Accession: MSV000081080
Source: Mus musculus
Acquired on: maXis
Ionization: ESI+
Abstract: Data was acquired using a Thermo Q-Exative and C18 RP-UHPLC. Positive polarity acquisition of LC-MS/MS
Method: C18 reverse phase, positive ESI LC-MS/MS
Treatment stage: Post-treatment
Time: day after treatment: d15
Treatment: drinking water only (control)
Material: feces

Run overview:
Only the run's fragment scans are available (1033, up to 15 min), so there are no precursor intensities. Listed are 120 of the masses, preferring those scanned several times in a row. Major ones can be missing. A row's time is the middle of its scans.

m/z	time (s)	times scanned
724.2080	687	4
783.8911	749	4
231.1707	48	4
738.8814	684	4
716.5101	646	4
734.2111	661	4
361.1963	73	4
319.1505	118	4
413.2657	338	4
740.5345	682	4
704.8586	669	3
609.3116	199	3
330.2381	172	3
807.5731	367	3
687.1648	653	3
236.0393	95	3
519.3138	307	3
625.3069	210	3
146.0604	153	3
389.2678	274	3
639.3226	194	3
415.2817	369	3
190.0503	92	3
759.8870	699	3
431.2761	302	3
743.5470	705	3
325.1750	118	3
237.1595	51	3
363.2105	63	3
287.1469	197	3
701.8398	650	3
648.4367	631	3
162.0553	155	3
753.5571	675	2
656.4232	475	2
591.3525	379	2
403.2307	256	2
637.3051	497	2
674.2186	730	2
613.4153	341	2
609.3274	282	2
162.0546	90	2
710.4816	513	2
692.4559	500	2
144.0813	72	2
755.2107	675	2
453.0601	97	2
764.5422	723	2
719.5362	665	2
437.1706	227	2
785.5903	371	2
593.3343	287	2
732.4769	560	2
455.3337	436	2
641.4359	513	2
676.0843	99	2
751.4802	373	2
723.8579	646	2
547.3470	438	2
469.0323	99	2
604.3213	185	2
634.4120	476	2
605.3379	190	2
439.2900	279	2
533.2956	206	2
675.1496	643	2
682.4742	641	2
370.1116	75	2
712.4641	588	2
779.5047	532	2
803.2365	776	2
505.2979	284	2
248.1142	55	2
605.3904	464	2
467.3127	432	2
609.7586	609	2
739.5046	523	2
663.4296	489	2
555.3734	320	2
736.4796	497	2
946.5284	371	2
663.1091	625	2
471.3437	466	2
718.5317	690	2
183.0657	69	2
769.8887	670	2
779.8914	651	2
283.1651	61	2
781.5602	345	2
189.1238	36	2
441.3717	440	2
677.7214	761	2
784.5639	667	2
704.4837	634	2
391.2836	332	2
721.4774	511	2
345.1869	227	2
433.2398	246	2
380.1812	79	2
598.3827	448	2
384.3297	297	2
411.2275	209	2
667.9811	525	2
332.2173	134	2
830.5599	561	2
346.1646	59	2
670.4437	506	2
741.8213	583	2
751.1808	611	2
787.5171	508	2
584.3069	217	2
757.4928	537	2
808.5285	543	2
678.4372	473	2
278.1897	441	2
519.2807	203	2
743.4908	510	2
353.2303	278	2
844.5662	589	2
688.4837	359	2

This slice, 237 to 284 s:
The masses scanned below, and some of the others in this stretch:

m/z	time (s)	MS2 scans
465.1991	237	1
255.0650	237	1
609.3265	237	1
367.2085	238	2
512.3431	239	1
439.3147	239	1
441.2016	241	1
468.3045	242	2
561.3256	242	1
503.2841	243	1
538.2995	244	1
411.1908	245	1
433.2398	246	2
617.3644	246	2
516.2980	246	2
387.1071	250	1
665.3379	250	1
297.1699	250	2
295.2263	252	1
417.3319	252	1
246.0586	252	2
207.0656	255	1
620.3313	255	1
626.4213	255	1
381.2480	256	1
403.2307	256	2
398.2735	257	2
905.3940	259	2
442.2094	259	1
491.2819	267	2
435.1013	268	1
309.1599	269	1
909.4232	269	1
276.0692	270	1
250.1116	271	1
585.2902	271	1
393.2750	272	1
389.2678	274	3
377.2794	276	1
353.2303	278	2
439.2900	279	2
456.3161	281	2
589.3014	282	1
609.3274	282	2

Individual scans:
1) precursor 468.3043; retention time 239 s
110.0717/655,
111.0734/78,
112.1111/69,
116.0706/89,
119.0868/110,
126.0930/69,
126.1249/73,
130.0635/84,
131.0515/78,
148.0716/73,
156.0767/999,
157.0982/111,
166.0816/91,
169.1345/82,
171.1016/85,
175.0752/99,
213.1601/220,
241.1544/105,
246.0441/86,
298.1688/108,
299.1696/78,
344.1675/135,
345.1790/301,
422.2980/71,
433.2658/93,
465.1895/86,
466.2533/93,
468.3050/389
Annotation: Ion formula probably C24H42N3O6+. This scan alone may not settle the call.
Fragment ions: 468.3050 C24H42N3O6+ (precursor) | 241.1544 C12H21N2O3+ | 213.1601 C11H21N2O2+ | 175.0752 C11H11O2+ | 171.1016 C9H15O3+ | 166.0816 C4H12N3O4+ | 156.0767 C6H10N3O2+ | 148.0716 C4H10N3O3+ | 116.0706 C5H10NO2+ | 112.1111 C7H14N+ | 110.0717 C5H8N3+

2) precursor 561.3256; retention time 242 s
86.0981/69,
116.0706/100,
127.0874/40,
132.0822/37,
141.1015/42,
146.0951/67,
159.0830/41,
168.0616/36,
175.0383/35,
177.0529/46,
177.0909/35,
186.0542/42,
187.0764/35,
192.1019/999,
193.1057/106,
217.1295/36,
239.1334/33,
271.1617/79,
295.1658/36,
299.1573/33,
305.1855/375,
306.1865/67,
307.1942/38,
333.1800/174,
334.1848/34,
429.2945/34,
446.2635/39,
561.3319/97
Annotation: C29H45N4O7+; most likely C29H44N4O7 as [M+H]+. No structure assigned.
Fragment ions: 561.3319 C29H45N4O7+ (precursor) | 333.1800 C18H25N2O4+ | 305.1855 C17H25N2O3+ | 271.1617 C8H23N4O6+ | 192.1019 C11H14NO2+ | 186.0542 C11H8NO2+ | 141.1015 C7H13N2O+ | 116.0706 C5H10NO2+

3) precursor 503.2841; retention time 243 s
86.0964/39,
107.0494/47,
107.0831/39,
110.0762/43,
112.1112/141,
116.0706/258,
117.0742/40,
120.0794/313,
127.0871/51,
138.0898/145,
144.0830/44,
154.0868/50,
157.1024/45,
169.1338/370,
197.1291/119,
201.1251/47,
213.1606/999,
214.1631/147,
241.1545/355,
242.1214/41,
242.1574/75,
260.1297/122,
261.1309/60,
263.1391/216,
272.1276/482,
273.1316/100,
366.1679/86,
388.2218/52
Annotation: C26H39N4O6+; most likely C26H38N4O6 as [M+H]+. No structure assigned. This scan alone may not settle the call.
Fragment ions: 388.2218 C21H30N3O4+ | 366.1679 C17H24N3O6+ | 272.1276 C16H18NO3+ | 263.1391 C14H19N2O3+ | 260.1297 C18H16N2+• | 241.1545 C12H21N2O3+ | 213.1606 C11H21N2O2+ | 197.1291 C10H17N2O2+ | 169.1338 C9H17N2O+ | 154.0868 C8H12NO2+ | 138.0898 C6H10N4+• | 127.0871 C6H11N2O+ | 116.0706 C5H10NO2+ | 112.1112 C7H14N+ | 107.0494 C7H7O+

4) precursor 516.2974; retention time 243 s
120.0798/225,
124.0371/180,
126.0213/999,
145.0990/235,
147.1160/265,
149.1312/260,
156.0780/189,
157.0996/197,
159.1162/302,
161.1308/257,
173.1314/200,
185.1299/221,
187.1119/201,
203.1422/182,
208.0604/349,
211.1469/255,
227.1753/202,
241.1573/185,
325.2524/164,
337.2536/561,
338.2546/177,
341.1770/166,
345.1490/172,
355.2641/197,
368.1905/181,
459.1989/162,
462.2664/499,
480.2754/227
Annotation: C26H46NO7S+; most likely C26H45NO7S as [M+H]+. No structure assigned. Likely class: Steroids and steroid derivatives.
Fragment ions: 480.2754 C26H42NO5S+ (loss of 2 H2O) | 462.2664 C26H40NO4S+ (loss of 3 H2O) | 368.1905 C19H30NO4S+ | 341.1770 C18H29O4S+ | 325.2524 C23H33O+ | 241.1573 C17H21O+ | 211.1469 C16H19+ | 208.0604 C10H10NO4+ | 203.1422 C14H19O+ | 187.1119 C13H15O+ | 173.1314 C13H17+ | 159.1162 C12H15+ | 147.1160 C11H15+ | 126.0213 C2H8NO3S+ | 120.0798 C8H10N+
Possible structures for C26H45NO7S [M+H]+ (probability): taurohyocholic acid, CC(CCC(=O)NCCS(=O)(=O)O)C1CCC2C3C(O)C(O)C4CC(O)CCC4(C)C3CCC12C: 24% | CC(CCC(=O)NCCS(=O)(=O)O)C1CCC2C3(O)CCC4CC(O)CCC4(C)C3CC(O)C12C: 4% | something else: 72%

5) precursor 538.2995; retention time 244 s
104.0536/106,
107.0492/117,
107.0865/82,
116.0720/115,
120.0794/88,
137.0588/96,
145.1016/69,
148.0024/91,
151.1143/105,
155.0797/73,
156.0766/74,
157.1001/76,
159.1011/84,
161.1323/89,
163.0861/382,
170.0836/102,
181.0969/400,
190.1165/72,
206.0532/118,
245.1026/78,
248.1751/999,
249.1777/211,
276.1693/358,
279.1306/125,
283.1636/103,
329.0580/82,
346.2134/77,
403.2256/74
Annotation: Low-mass fragments fit 161.1323 C12H17+, 145.1016 C11H13+, 107.0865 C8H11+. No confident formula. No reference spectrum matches.

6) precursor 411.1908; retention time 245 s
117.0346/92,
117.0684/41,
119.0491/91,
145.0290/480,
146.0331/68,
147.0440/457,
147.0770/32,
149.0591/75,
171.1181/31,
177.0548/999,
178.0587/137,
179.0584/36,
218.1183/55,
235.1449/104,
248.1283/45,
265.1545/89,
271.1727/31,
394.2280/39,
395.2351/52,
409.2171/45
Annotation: Likely COc1cc(C=CC(=O)NCCCCNC(=O)C=Cc2ccc(O)cc2)ccc1O (C23H26N2O5, [M+H]+).
Fragment ions: 265.1545 C14H21N2O3+ | 248.1283 C14H18NO3+ (*CCCCNC(=O)C=Cc1ccc(O)c(OC)c1) | 235.1449 C13H19N2O2+ (*NCCCCNC(=O)C=Cc1ccc(O)cc1) | 218.1183 C13H16NO2+ (*CCCCNC(=O)C=Cc1ccc(O)cc1) | 177.0548 C10H9O3+ feruloyl acylium | 149.0591 C9H9O2+ | 147.0440 C9H7O2+ coumaroyl acylium | 145.0290 C9H5O2+ | 119.0491 C8H7O+ (*C=Cc1ccc(O)cc1)
Possible structures for C23H26N2O5 [M+H]+ (probability): COc1cc(C=CC(=O)NCCCCNC(=O)C=Cc2ccc(O)cc2)ccc1O: 70% | Coumaroyl feruloylputrescine, COc1cc(C=CC(=O)N(CCCCN)C(=O)C=Cc2ccc(O)cc2)ccc1O: 4% | something else: 26%

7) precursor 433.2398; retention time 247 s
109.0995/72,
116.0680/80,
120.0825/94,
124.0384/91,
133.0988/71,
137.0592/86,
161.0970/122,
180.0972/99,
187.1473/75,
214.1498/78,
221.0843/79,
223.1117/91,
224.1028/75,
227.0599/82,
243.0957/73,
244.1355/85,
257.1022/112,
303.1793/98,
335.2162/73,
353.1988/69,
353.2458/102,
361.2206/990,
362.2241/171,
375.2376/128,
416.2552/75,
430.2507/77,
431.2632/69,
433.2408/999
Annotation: Ion formula probably C19H38NaO9+. This scan alone may not settle the call.
Fragment ions: 433.2408 C19H38NaO9+ (precursor) | 375.2376 C19H35O7+ | 223.1117 C16H15O+ | 187.1473 C14H19+ | 137.0592 C8H9O2+
Possible structures for C19H38O9 [M+Na]+ (probability): CCCCOCCOCCOCCOCCOCCOCCOCCC(=O)O: 16% | something else: 84%

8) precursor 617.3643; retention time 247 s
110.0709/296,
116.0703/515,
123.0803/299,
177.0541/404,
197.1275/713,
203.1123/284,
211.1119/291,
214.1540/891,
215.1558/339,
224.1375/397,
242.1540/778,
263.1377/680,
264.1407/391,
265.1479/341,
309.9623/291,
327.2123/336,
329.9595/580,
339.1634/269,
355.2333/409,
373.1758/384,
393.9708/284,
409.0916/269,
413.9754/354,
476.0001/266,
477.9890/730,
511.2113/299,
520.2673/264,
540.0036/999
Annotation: C31H49N6O7+; most likely C31H48N6O7 as [M+H]+. No structure assigned. This scan alone may not settle the call.
Fragment ions: 520.2673 C29H36N4O5+• | 373.1758 C20H25N2O5+ | 355.2333 C17H31N4O4+ | 339.1634 C10H23N6O7+ | 242.1540 C16H20NO+ | 214.1540 C10H20N3O2+ | 211.1119 C15H15O+ | 197.1275 C10H17N2O2+ | 177.0541 C10H9O3+ | 123.0803 C8H11O+ | 116.0703 C5H10NO2+ | 110.0709 C5H8N3+

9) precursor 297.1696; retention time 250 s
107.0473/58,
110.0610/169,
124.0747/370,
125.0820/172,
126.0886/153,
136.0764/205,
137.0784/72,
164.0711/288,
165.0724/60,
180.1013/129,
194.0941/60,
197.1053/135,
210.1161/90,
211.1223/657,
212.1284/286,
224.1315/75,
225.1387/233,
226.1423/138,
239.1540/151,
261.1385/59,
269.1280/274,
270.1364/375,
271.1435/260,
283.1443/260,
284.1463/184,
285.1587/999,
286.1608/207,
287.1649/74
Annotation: Low-mass fragments fit 136.0764 C8H10NO+. No confident formula. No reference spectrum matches.

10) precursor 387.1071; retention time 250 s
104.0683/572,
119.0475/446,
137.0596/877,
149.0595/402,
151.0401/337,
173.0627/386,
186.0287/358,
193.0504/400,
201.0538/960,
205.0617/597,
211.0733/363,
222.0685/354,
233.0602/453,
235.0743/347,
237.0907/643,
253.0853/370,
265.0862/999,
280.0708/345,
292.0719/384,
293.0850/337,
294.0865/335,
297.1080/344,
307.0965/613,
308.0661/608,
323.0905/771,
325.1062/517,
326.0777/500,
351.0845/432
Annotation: Tentatively DCA-CC, COc1cc(C2Oc3c(OC)cc(C=CC(=O)O)cc3C2C(=O)O)ccc1O or a related isomer (C20H18O8, [M+H]+).
Fragment ions: 351.0845 C20H15O6+ (loss of 2 H2O) | 326.0777 C18H14O6+• | 325.1062 C19H17O5+ (loss of CH2O3) | 323.0905 C19H15O5+ (loss of CH2O2 + H2O) | 308.0661 C18H12O5+• | 307.0965 C19H15O4+ (loss of CH4O4) | 292.0719 C18H12O4+• | 265.0862 C17H13O3+ | 253.0853 C16H13O3+ | 237.0907 C16H13O2+ | 235.0743 C16H11O2+ | 233.0602 C16H9O2+ | 222.0685 C15H10O2+• | 201.0538 C12H9O3+ | 193.0504 C10H9O4+ | 149.0595 C9H9O2+ | 137.0596 C8H9O2+
Possible structures for C20H18O8 [M+H]+ (probability): DCA-CC, COc1cc(C2Oc3c(OC)cc(C=CC(=O)O)cc3C2C(=O)O)ccc1O: 26% | COc1cc(C=C(C(=O)O)C(=Cc2ccc(O)c(OC)c2)C(=O)O)ccc1O: 19% | COc1cc(C=C2C(=O)OC(c3ccc(O)c(OC)c3)C2C(=O)O)ccc1O: 5% | COc1cc(C=C(C(=O)O)c2c(C=CC(=O)O)ccc(OC)c2O)ccc1O: 5% | something else: 45%

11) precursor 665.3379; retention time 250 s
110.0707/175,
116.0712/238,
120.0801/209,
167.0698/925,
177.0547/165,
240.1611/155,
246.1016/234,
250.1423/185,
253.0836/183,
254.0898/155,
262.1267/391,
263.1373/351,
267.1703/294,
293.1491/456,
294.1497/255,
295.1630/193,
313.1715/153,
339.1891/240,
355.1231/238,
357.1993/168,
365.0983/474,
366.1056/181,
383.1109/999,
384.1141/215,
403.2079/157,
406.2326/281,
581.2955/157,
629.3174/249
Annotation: Mass differences fit 2 H2O to 629.3174. Low-mass fragments fit 120.0801 C8H10N+, 116.0712 C5H10NO2+, 110.0707 C5H8N3+. No confident formula. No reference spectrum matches.

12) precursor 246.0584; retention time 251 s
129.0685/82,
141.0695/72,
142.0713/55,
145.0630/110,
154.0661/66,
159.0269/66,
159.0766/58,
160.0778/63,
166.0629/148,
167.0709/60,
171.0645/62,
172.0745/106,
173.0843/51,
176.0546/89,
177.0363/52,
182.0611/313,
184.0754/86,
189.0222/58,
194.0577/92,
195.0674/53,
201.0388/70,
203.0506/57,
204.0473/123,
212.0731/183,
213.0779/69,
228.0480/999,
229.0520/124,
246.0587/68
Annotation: C13H12NO2S+; most likely C13H11NO2S as [M+H]+. No structure assigned. This scan alone may not settle the call.
Fragment ions: 246.0587 C13H12NO2S+ (precursor) | 228.0480 C13H10NOS+ (loss of H2O) | 204.0473 C11H10NOS+ (loss of C2H2O) | 184.0754 C12H10NO+ (loss of CH2OS) | 177.0363 C10H9OS+ (loss of C3H3NO) | 172.0745 C11H10NO+ (loss of C2H2OS) | 159.0269 C10H7S+ (loss of C3H5NO2) | 141.0695 C11H9+

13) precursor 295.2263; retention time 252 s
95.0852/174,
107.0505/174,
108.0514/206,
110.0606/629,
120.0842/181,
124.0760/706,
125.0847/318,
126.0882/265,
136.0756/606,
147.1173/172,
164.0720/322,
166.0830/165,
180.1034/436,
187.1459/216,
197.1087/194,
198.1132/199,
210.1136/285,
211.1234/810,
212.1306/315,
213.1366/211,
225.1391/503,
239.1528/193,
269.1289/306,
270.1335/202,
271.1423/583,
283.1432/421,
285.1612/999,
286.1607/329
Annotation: Ion formula probably C18H31O3+. This scan alone may not settle the call. Much of the strong signal is not assigned to this ion.

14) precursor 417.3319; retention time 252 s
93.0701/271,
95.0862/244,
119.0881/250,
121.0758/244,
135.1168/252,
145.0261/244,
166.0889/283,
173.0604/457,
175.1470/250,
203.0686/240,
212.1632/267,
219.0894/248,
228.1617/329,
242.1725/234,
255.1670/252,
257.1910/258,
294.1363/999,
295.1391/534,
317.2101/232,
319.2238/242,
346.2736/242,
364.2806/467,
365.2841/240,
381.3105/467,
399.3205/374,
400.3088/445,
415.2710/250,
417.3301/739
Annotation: Mass differences fit H2O to 399.3205, 2 H2O to 381.3105. Low-mass fragments fit 135.1168 C10H15+, 121.0758 C7H9N2+, 95.0862 C7H11+, 93.0701 C7H9+. No confident formula. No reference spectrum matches.

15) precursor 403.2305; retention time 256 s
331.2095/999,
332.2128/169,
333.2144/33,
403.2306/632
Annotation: C18H36NaO8+; most likely C18H36O8 as [M+Na]+. No structure assigned.

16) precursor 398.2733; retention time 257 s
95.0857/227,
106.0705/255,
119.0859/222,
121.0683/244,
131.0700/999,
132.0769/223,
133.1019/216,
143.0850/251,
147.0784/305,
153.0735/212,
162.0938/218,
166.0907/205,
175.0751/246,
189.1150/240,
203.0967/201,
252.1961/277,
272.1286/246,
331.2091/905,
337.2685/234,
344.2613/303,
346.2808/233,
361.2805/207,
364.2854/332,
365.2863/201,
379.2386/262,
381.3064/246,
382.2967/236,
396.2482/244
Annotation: Appears at about the same time as scan 15, and the two masses fit one molecule, C18H36O8, as [M+Na]+ there and [M+NH4]+ here. That would make the ion C18H40NO8+.

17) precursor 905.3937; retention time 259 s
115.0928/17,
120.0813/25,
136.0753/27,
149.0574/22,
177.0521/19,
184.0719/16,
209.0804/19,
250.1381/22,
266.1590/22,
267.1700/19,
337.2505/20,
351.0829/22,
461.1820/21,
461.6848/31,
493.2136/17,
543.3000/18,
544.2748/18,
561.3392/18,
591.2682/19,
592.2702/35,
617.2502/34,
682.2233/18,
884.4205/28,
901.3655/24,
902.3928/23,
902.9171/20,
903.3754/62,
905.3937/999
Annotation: Ion formula probably C49H54N8NaO8+. This scan alone may not settle the call.
Fragment ions: 905.3937 C49H54N8NaO8+ (precursor) | 267.1700 C14H23N2O3+ | 184.0719 C7H10N3O3+ | 136.0753 C8H10NO+ | 120.0813 C8H10N+

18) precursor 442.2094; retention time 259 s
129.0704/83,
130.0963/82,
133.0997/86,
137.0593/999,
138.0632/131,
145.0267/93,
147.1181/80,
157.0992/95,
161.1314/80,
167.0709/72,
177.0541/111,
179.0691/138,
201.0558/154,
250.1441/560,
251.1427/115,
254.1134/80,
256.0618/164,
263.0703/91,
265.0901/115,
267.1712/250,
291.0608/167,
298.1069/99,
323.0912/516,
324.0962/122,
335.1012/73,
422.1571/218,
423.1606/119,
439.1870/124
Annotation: Low-mass fragments fit 167.0709 C9H11O3+, 129.0704 C10H9+. No confident formula. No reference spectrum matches.

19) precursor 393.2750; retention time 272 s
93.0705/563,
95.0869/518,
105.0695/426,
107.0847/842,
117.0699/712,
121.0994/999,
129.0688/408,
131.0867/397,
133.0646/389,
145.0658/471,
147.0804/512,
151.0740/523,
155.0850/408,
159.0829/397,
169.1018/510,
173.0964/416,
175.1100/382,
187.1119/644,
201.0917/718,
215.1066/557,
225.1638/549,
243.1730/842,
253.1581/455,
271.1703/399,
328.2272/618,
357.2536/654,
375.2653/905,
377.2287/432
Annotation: Ion formula probably C22H37N2O4+.
Fragment ions: 375.2653 C22H35N2O3+ (loss of H2O) | 357.2536 C22H33N2O2+ (loss of 2 H2O) | 328.2272 C21H30NO2+ | 243.1730 C17H23O+ | 215.1066 C14H15O2+ | 201.0917 C13H13O2+ | 187.1119 C13H15O+ | 173.0964 C12H13O+ | 169.1018 C13H13+ | 155.0850 C12H11+ | 147.0804 C10H11O+ | 133.0646 C9H9O+ | 129.0688 C10H9+ | 117.0699 C9H9+ | 107.0847 C8H11+ | 105.0695 C8H9+ | 93.0705 C7H9+

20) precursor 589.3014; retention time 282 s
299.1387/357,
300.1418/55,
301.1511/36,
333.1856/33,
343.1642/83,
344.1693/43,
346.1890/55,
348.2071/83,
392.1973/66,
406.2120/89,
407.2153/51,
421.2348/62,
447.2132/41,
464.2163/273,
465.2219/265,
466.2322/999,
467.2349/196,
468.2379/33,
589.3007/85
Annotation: C33H41N4O6+; most likely C33H40N4O6 as [M+H]+. No structure assigned. Likely class: Tetrapyrroles and derivatives.
Fragment ions: 589.3007 C33H41N4O6+ (precursor) | 466.2322 C26H32N3O5+ | 464.2163 C26H30N3O5+ | 407.2153 C21H31N2O6+ | 406.2120 C24H28N3O3+ | 392.1973 C23H26N3O3+ | 348.2071 C22H26N3O+ | 343.1642 C19H23N2O4+ | 299.1387 C17H19N2O3+
Possible structures for C33H40N4O6 [M+H]+ (probability): CC=C1C(=CC2=NC(=Cc3[nH]c(CC4NC(=O)C(CC)=C4C)c(C)c3CCC(=O)O)C(CCC(=O)O)=C2C)NC(=O)C1C (in silico): 12% | something else: 88%

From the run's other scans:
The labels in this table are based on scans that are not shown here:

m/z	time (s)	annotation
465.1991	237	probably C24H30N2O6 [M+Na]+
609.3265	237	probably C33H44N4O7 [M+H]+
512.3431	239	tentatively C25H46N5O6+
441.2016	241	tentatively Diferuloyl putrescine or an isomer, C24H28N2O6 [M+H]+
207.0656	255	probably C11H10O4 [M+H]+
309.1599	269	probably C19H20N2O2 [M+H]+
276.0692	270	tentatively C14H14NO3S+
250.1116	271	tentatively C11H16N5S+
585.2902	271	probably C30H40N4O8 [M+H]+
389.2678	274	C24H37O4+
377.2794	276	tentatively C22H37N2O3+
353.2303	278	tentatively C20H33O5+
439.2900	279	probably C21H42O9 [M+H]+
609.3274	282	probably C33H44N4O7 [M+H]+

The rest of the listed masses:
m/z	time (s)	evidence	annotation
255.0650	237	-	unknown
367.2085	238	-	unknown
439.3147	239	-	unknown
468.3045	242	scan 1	tentatively C24H42N3O6+
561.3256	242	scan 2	probably C29H44N4O7 [M+H]+
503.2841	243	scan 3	probably C26H38N4O6 [M+H]+
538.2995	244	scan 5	unknown
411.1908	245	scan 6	likely COc1cc(C=CC(=O)NCCCCNC(=O)C=Cc2ccc(O)cc2)ccc1O, C23H26N2O5 [M+H]+
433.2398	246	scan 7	tentatively C19H38NaO9+
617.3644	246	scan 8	probably C31H48N6O7 [M+H]+
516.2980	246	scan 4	probably C26H45NO7S [M+H]+
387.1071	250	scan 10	tentatively DCA-CC or an isomer, C20H18O8 [M+H]+
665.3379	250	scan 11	unknown
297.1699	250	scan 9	unknown
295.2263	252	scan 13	tentatively C18H31O3+ (the spectrum may be mixed)
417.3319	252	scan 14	unknown
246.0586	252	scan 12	probably C13H11NO2S [M+H]+
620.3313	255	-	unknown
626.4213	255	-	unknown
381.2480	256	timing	probably [M+H]+ of the molecule that gives 403.2307 (C18H36O8)
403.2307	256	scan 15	probably C18H36O8 [M+Na]+
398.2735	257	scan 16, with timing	probably [M+NH4]+ of the molecule that gives 403.2307 (C18H36O8)
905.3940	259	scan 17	tentatively C49H54N8NaO8+
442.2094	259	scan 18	unknown
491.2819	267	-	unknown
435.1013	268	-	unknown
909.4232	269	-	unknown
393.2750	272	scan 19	tentatively C22H37N2O4+
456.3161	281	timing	probably [M+NH4]+ of the molecule that gives 439.2900 (C21H42O9)
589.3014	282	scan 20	probably C33H40N4O6 [M+H]+

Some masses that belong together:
- At 256 s, 3 masses probably come from one molecule, C18H36O8: 403.2307 [M+Na]+, 381.2480 [M+H]+ and 398.2735 [M+NH4]+.
- At 279 s, 2 masses probably come from one molecule, C21H42O9: 439.2900 [M+H]+ and 456.3161 [M+NH4]+.